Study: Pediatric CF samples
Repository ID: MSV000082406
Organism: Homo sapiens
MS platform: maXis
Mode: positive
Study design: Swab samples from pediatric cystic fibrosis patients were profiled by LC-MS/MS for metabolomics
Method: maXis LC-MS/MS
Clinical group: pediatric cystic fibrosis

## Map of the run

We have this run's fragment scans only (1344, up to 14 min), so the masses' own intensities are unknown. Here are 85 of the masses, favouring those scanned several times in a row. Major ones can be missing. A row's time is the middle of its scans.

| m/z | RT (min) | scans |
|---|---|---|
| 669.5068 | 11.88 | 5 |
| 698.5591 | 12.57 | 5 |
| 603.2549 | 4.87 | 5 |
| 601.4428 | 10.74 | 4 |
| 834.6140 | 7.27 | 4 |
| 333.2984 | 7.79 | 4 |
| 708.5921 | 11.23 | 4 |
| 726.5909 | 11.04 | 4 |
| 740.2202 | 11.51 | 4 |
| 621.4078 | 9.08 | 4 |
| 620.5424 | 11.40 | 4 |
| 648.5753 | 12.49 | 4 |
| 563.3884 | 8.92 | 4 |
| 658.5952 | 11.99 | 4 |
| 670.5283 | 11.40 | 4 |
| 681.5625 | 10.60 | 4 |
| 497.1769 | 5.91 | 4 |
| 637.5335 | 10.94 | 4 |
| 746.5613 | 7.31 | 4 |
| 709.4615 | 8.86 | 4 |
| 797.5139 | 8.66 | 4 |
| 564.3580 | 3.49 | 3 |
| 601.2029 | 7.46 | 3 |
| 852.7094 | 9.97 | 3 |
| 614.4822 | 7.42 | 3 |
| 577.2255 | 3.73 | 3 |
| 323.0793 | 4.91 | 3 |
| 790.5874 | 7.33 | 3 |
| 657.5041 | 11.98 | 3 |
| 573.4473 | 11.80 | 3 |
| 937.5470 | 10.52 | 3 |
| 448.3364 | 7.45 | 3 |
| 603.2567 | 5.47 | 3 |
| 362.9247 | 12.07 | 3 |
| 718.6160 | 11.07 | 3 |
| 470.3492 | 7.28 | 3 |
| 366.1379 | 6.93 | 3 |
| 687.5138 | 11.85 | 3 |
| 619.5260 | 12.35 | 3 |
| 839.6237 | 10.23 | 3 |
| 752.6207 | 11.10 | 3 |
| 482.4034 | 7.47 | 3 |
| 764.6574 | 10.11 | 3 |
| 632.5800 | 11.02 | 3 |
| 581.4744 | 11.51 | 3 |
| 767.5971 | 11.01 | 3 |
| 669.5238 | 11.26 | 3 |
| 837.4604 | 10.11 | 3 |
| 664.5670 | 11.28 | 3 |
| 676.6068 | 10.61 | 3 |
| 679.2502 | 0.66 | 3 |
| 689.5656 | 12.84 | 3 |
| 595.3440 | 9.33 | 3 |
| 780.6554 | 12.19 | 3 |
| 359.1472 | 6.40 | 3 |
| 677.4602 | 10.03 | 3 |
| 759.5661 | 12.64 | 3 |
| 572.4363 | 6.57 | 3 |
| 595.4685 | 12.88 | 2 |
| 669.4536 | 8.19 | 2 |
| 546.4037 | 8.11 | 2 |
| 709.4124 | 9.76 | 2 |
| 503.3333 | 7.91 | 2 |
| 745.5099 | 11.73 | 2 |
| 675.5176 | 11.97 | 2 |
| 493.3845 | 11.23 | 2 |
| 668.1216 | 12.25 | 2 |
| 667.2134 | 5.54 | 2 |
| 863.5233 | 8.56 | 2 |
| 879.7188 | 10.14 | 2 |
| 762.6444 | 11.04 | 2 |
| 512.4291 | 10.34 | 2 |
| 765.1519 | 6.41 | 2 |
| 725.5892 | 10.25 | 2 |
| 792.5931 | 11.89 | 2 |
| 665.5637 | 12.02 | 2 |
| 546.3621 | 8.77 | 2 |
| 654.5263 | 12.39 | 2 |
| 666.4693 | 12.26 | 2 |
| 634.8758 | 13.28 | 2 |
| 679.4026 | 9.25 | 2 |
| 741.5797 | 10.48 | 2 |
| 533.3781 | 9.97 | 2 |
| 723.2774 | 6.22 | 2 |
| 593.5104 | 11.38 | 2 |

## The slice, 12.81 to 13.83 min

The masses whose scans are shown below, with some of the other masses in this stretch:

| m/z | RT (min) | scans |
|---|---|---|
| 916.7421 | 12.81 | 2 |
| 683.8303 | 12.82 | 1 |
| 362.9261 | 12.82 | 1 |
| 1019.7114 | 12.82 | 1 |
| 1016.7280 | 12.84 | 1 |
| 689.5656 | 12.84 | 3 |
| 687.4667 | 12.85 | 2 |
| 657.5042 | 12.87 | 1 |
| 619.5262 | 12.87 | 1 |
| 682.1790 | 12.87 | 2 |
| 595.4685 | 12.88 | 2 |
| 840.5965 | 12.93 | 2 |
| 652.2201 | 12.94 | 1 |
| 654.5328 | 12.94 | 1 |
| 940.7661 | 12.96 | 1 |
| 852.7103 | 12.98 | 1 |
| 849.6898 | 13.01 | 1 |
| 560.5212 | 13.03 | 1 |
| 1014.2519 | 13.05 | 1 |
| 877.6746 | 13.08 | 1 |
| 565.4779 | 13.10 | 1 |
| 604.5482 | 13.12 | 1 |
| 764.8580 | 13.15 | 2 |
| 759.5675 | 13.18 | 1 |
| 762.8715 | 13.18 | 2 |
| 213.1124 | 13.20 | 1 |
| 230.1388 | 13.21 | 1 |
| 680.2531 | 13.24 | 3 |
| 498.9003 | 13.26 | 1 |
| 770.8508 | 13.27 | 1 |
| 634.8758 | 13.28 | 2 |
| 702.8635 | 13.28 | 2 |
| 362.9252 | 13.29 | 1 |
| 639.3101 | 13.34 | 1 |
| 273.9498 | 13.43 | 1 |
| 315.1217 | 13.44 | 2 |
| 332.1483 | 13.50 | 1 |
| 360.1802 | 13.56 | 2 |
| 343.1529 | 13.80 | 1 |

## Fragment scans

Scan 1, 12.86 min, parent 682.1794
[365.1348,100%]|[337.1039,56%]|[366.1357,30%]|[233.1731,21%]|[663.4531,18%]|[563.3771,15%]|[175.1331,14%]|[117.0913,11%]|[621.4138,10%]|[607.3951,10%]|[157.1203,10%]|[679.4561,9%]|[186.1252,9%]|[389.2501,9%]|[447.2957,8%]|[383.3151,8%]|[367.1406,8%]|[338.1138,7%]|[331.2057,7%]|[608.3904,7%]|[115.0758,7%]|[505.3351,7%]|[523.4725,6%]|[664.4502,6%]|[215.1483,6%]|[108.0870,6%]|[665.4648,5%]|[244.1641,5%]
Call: Fragments with one fitting formula: 117.0913 C6H13O2+, 115.0758 C6H11O2+. No formula scored well. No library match.

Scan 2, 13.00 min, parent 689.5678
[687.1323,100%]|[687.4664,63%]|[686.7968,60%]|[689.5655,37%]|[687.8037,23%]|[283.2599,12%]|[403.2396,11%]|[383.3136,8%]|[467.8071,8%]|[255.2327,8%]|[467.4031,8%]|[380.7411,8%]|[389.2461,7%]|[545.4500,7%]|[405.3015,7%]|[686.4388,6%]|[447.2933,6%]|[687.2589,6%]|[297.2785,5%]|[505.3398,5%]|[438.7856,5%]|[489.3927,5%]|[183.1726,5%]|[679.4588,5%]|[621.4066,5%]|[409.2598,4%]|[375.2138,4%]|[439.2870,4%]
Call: Ion formula probably C41H78NaO6+. The call may need more than this one scan. Some main peaks are unassigned, so the spectrum may be mixed.

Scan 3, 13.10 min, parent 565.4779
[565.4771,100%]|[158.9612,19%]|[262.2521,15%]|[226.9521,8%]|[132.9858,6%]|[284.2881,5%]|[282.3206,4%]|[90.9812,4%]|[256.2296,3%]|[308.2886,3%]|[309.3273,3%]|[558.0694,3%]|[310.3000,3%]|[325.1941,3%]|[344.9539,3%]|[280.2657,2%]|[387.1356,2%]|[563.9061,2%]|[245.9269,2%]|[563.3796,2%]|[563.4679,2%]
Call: Ion formula probably C33H66NaO5+. Another ion of the same compound would help confirm this.

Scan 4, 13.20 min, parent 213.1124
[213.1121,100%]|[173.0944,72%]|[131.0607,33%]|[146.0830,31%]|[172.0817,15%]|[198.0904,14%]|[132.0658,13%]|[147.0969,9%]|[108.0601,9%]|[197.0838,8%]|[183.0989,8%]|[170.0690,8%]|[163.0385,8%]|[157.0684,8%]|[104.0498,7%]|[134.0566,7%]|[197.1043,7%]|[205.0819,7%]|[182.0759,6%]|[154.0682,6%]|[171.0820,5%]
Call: Likely formula C12H12N4 ([M+H]+, ion C12H13N4+). This scan alone may not settle the call.
Chance of each structure for C12H12N4 [M+H]+: 0.13 CN=c1[nH]cnc2c1[nH]c1ccc(C)cc12; 0.05 2,7,8-trimethyl-6H-imidazo[4,5-f]quinoxaline, Cc1nc2ccc3[nH]c(C)c(C)nc3c2n1; 0.03 Cc1c(N)cnc2c1nc1c(C)cccn12; 0.79 something else
Assigned peaks: 104.0498 = C7H6N+ loss of C5H7N3; 131.0607 = C8H7N2+ loss of C4H6N2; 146.0830 = C9H10N2+•; 173.0944 = C10H11N3+•; 198.0904 = C11H10N4+•; 213.1121 = C12H13N4+ precursor

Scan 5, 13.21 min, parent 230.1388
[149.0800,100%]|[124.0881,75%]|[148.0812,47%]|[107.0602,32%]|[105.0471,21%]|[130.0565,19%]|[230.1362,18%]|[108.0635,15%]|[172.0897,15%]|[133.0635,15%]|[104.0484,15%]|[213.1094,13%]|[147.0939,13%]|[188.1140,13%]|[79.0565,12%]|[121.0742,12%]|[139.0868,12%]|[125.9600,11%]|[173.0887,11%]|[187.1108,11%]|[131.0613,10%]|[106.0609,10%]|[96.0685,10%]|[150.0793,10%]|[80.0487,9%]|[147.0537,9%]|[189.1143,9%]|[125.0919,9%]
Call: Comes out with scan 4, and the two masses fit one molecule, C12H12N4, as [M+H]+ there and [M+NH4]+ here. That would make the ion C12H16N5+.

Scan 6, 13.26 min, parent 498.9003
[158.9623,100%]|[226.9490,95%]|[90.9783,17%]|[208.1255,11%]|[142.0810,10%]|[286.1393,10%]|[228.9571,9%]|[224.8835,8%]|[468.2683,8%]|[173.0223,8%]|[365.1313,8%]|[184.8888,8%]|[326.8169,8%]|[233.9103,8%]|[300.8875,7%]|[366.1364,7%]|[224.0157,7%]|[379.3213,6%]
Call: Likely salt cluster ion.

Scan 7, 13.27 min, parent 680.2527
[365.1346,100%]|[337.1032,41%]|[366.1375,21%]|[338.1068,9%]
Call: Ranked ion formulas (unconfirmed): C30H43NNaO15+ 0.19. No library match.

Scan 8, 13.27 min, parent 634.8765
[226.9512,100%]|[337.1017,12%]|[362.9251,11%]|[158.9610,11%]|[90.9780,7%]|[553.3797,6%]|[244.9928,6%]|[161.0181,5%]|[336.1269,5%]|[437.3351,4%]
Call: Likely salt cluster ion.

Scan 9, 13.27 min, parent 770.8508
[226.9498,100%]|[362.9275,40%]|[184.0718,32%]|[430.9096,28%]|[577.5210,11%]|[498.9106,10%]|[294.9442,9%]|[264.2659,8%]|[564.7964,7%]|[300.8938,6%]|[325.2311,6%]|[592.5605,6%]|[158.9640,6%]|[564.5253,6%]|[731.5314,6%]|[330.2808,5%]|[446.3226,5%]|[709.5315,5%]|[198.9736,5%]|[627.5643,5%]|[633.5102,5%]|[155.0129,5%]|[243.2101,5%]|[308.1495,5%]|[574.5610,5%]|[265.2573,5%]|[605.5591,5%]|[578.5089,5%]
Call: Likely salt cluster ion. This scan alone may not settle the call.

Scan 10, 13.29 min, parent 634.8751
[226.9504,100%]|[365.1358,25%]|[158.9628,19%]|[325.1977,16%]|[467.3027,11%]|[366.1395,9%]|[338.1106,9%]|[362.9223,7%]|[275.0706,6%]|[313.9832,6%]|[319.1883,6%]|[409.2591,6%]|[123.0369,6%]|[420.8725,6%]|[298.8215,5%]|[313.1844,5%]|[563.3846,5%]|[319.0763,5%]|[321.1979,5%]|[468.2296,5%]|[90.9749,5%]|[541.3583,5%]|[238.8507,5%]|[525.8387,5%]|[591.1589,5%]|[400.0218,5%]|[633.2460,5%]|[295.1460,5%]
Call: Likely salt cluster ion. This scan alone may not settle the call.

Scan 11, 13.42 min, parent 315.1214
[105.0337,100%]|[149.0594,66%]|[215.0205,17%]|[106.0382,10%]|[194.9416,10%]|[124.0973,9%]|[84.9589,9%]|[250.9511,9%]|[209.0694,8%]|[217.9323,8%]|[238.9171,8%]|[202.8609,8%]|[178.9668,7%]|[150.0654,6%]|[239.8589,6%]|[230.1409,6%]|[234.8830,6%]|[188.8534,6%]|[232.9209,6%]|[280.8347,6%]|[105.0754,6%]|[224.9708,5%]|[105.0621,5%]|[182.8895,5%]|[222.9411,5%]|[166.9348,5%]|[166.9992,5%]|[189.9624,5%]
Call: Likely Diethylene glycol dibenzoate, O=C(OCCOCCOC(=O)c1ccccc1)c1ccccc1 or a close isomer (C18H18O5, [M+H]+).
Chance of each structure for C18H18O5 [M+H]+: 0.43 Diethylene glycol dibenzoate, O=C(OCCOCCOC(=O)c1ccccc1)c1ccccc1; 0.04 2-[2-(2-benzoyloxyethoxy)ethyl]benzoic acid, O=C(OCCOCCc1ccccc1C(=O)O)c1ccccc1; 0.53 something else
Assigned peaks: 105.0337 = C7H5O+; 149.0594 = C9H9O2+ loss of C9H10O3

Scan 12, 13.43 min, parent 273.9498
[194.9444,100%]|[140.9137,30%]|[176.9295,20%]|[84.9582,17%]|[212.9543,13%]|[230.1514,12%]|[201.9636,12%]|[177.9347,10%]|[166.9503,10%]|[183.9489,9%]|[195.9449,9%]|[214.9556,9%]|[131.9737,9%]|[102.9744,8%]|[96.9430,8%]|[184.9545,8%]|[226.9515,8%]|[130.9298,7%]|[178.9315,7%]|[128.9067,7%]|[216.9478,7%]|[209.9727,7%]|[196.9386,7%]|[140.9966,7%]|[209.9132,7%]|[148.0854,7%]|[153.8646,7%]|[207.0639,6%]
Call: Likely inorganic or metal-containing ion.

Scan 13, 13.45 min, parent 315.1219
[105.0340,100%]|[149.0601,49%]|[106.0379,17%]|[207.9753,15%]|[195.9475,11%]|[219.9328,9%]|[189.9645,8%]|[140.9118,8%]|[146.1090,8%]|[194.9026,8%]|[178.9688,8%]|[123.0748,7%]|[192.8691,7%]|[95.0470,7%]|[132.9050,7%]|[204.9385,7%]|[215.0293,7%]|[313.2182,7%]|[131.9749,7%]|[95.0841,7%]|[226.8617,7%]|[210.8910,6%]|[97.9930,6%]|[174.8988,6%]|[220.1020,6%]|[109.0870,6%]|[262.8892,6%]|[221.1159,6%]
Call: Likely Diethylene glycol dibenzoate, O=C(OCCOCCOC(=O)c1ccccc1)c1ccccc1 or a close isomer (C18H18O5, [M+H]+).
Chance of each structure for C18H18O5 [M+H]+: 0.43 Diethylene glycol dibenzoate, O=C(OCCOCCOC(=O)c1ccccc1)c1ccccc1; 0.05 2-[2-(2-benzoyloxyethoxy)ethyl]benzoic acid, O=C(OCCOCCc1ccccc1C(=O)O)c1ccccc1; 0.52 something else
Assigned peaks: 105.0340 = C7H5O+; 149.0601 = C9H9O2+ loss of C9H10O3

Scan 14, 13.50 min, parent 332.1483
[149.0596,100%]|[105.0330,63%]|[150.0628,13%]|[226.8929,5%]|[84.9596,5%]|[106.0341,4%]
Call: Best structure, with high confidence: Diethylene glycol dibenzoate, O=C(OCCOCCOC(=O)c1ccccc1)c1ccccc1 (C18H18O5, [M+NH4]+). Class: Benzene and substituted derivatives. This scan alone may not settle the call.
Chance of each structure for C18H18O5 [M+NH4]+: 0.91 Diethylene glycol dibenzoate, O=C(OCCOCCOC(=O)c1ccccc1)c1ccccc1; 0.09 something else
Assigned peaks: 105.0330 = C7H5O+ benzoyl; 149.0596 = C9H9O2+ (*CCOC(=O)c1ccccc1)

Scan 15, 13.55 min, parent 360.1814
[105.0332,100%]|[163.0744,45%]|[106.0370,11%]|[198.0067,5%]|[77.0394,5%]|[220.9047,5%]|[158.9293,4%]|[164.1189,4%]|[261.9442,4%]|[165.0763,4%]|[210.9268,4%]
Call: Ion formula probably C20H26NO5+. This scan alone may not settle the call.
Assigned peaks: 105.0332 = C7H5O+; 163.0744 = C10H11O2+ loss of C10H15NO3

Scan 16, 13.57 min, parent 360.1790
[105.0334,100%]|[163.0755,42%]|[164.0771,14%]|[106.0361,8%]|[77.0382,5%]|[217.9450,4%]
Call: Ion formula probably C20H26NO5+.
Assigned peaks: 77.0382 = C6H5+; 105.0334 = C7H5O+; 163.0755 = C10H11O2+ loss of C10H15NO3

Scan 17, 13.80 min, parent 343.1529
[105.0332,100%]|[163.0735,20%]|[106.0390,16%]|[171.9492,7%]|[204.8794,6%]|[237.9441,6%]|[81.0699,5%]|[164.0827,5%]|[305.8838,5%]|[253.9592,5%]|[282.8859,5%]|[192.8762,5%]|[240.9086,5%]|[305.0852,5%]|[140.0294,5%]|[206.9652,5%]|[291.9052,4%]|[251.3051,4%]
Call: Likely formula C20H22O5 ([M+H]+, ion C20H23O5+).
Chance of each structure for C20H22O5 [M+H]+: 0.43 Di(propylene glycol) dibenzoate, CC(COCC(C)OC(=O)c1ccccc1)OC(=O)c1ccccc1; 0.09 2-(2-benzoyloxypropoxy)propyl benzoate, CC(COC(=O)c1ccccc1)OCC(C)OC(=O)c1ccccc1; 0.04 3-(2-benzoyloxypropoxy)propyl benzoate, CC(COCCCOC(=O)c1ccccc1)OC(=O)c1ccccc1; 0.44 something else
Assigned peaks: 81.0699 = C6H9+; 105.0332 = C7H5O+

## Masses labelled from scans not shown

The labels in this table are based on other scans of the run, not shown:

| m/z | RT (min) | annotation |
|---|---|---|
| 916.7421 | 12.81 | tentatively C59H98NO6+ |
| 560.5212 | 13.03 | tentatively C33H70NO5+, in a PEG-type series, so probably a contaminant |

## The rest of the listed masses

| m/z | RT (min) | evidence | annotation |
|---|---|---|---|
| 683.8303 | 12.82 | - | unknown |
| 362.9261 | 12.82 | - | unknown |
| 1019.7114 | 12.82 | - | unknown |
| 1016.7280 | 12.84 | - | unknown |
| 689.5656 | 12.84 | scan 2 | tentatively C41H78NaO6+ (the spectrum may be mixed) |
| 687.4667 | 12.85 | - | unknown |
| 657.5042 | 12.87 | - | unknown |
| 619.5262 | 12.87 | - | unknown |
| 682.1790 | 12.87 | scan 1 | unknown |
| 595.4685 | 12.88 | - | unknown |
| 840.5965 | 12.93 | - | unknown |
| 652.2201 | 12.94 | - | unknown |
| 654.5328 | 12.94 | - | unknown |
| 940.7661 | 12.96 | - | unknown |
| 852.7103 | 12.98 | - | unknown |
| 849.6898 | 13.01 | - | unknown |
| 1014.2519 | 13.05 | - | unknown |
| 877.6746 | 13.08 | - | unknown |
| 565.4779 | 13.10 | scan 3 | tentatively C33H66NaO5+ |
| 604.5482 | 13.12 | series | likely an ethoxylated polymer, one of a series 44.026 Da apart in neutral mass |
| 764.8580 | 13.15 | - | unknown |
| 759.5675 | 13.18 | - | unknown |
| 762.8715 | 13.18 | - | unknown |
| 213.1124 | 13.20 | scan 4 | probably C12H12N4 [M+H]+ |
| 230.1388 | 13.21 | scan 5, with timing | probably [M+NH4]+ of the molecule that gives 213.1124 (C12H12N4) |
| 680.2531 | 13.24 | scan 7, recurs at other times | unknown (perhaps background, or a peak's tail) |
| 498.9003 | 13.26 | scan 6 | probably a salt cluster ion |
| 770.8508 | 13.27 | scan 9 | probably a salt cluster ion |
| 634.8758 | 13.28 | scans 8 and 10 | probably a salt cluster ion |
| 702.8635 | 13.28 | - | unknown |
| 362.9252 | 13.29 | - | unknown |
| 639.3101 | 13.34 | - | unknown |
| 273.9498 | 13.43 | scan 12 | probably an inorganic or metal-containing ion |
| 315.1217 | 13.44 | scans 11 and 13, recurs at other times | likely Diethylene glycol dibenzoate or an isomer, C18H18O5 [M+H]+, usually a lab contaminant (perhaps background, or a peak's tail) |
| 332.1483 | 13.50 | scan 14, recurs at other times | likely Diethylene glycol dibenzoate, C18H18O5 [M+NH4]+, usually a lab contaminant (perhaps background, or a peak's tail) |
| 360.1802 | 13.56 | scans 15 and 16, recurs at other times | tentatively C20H26NO5+ (perhaps background, or a peak's tail) |
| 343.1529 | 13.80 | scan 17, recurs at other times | probably C20H22O5 [M+H]+ (perhaps background, or a peak's tail) |

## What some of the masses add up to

- At 13.20 min, 2 masses probably come from one molecule, C12H12N4: 213.1124 [M+H]+ and 230.1388 [M+NH4]+.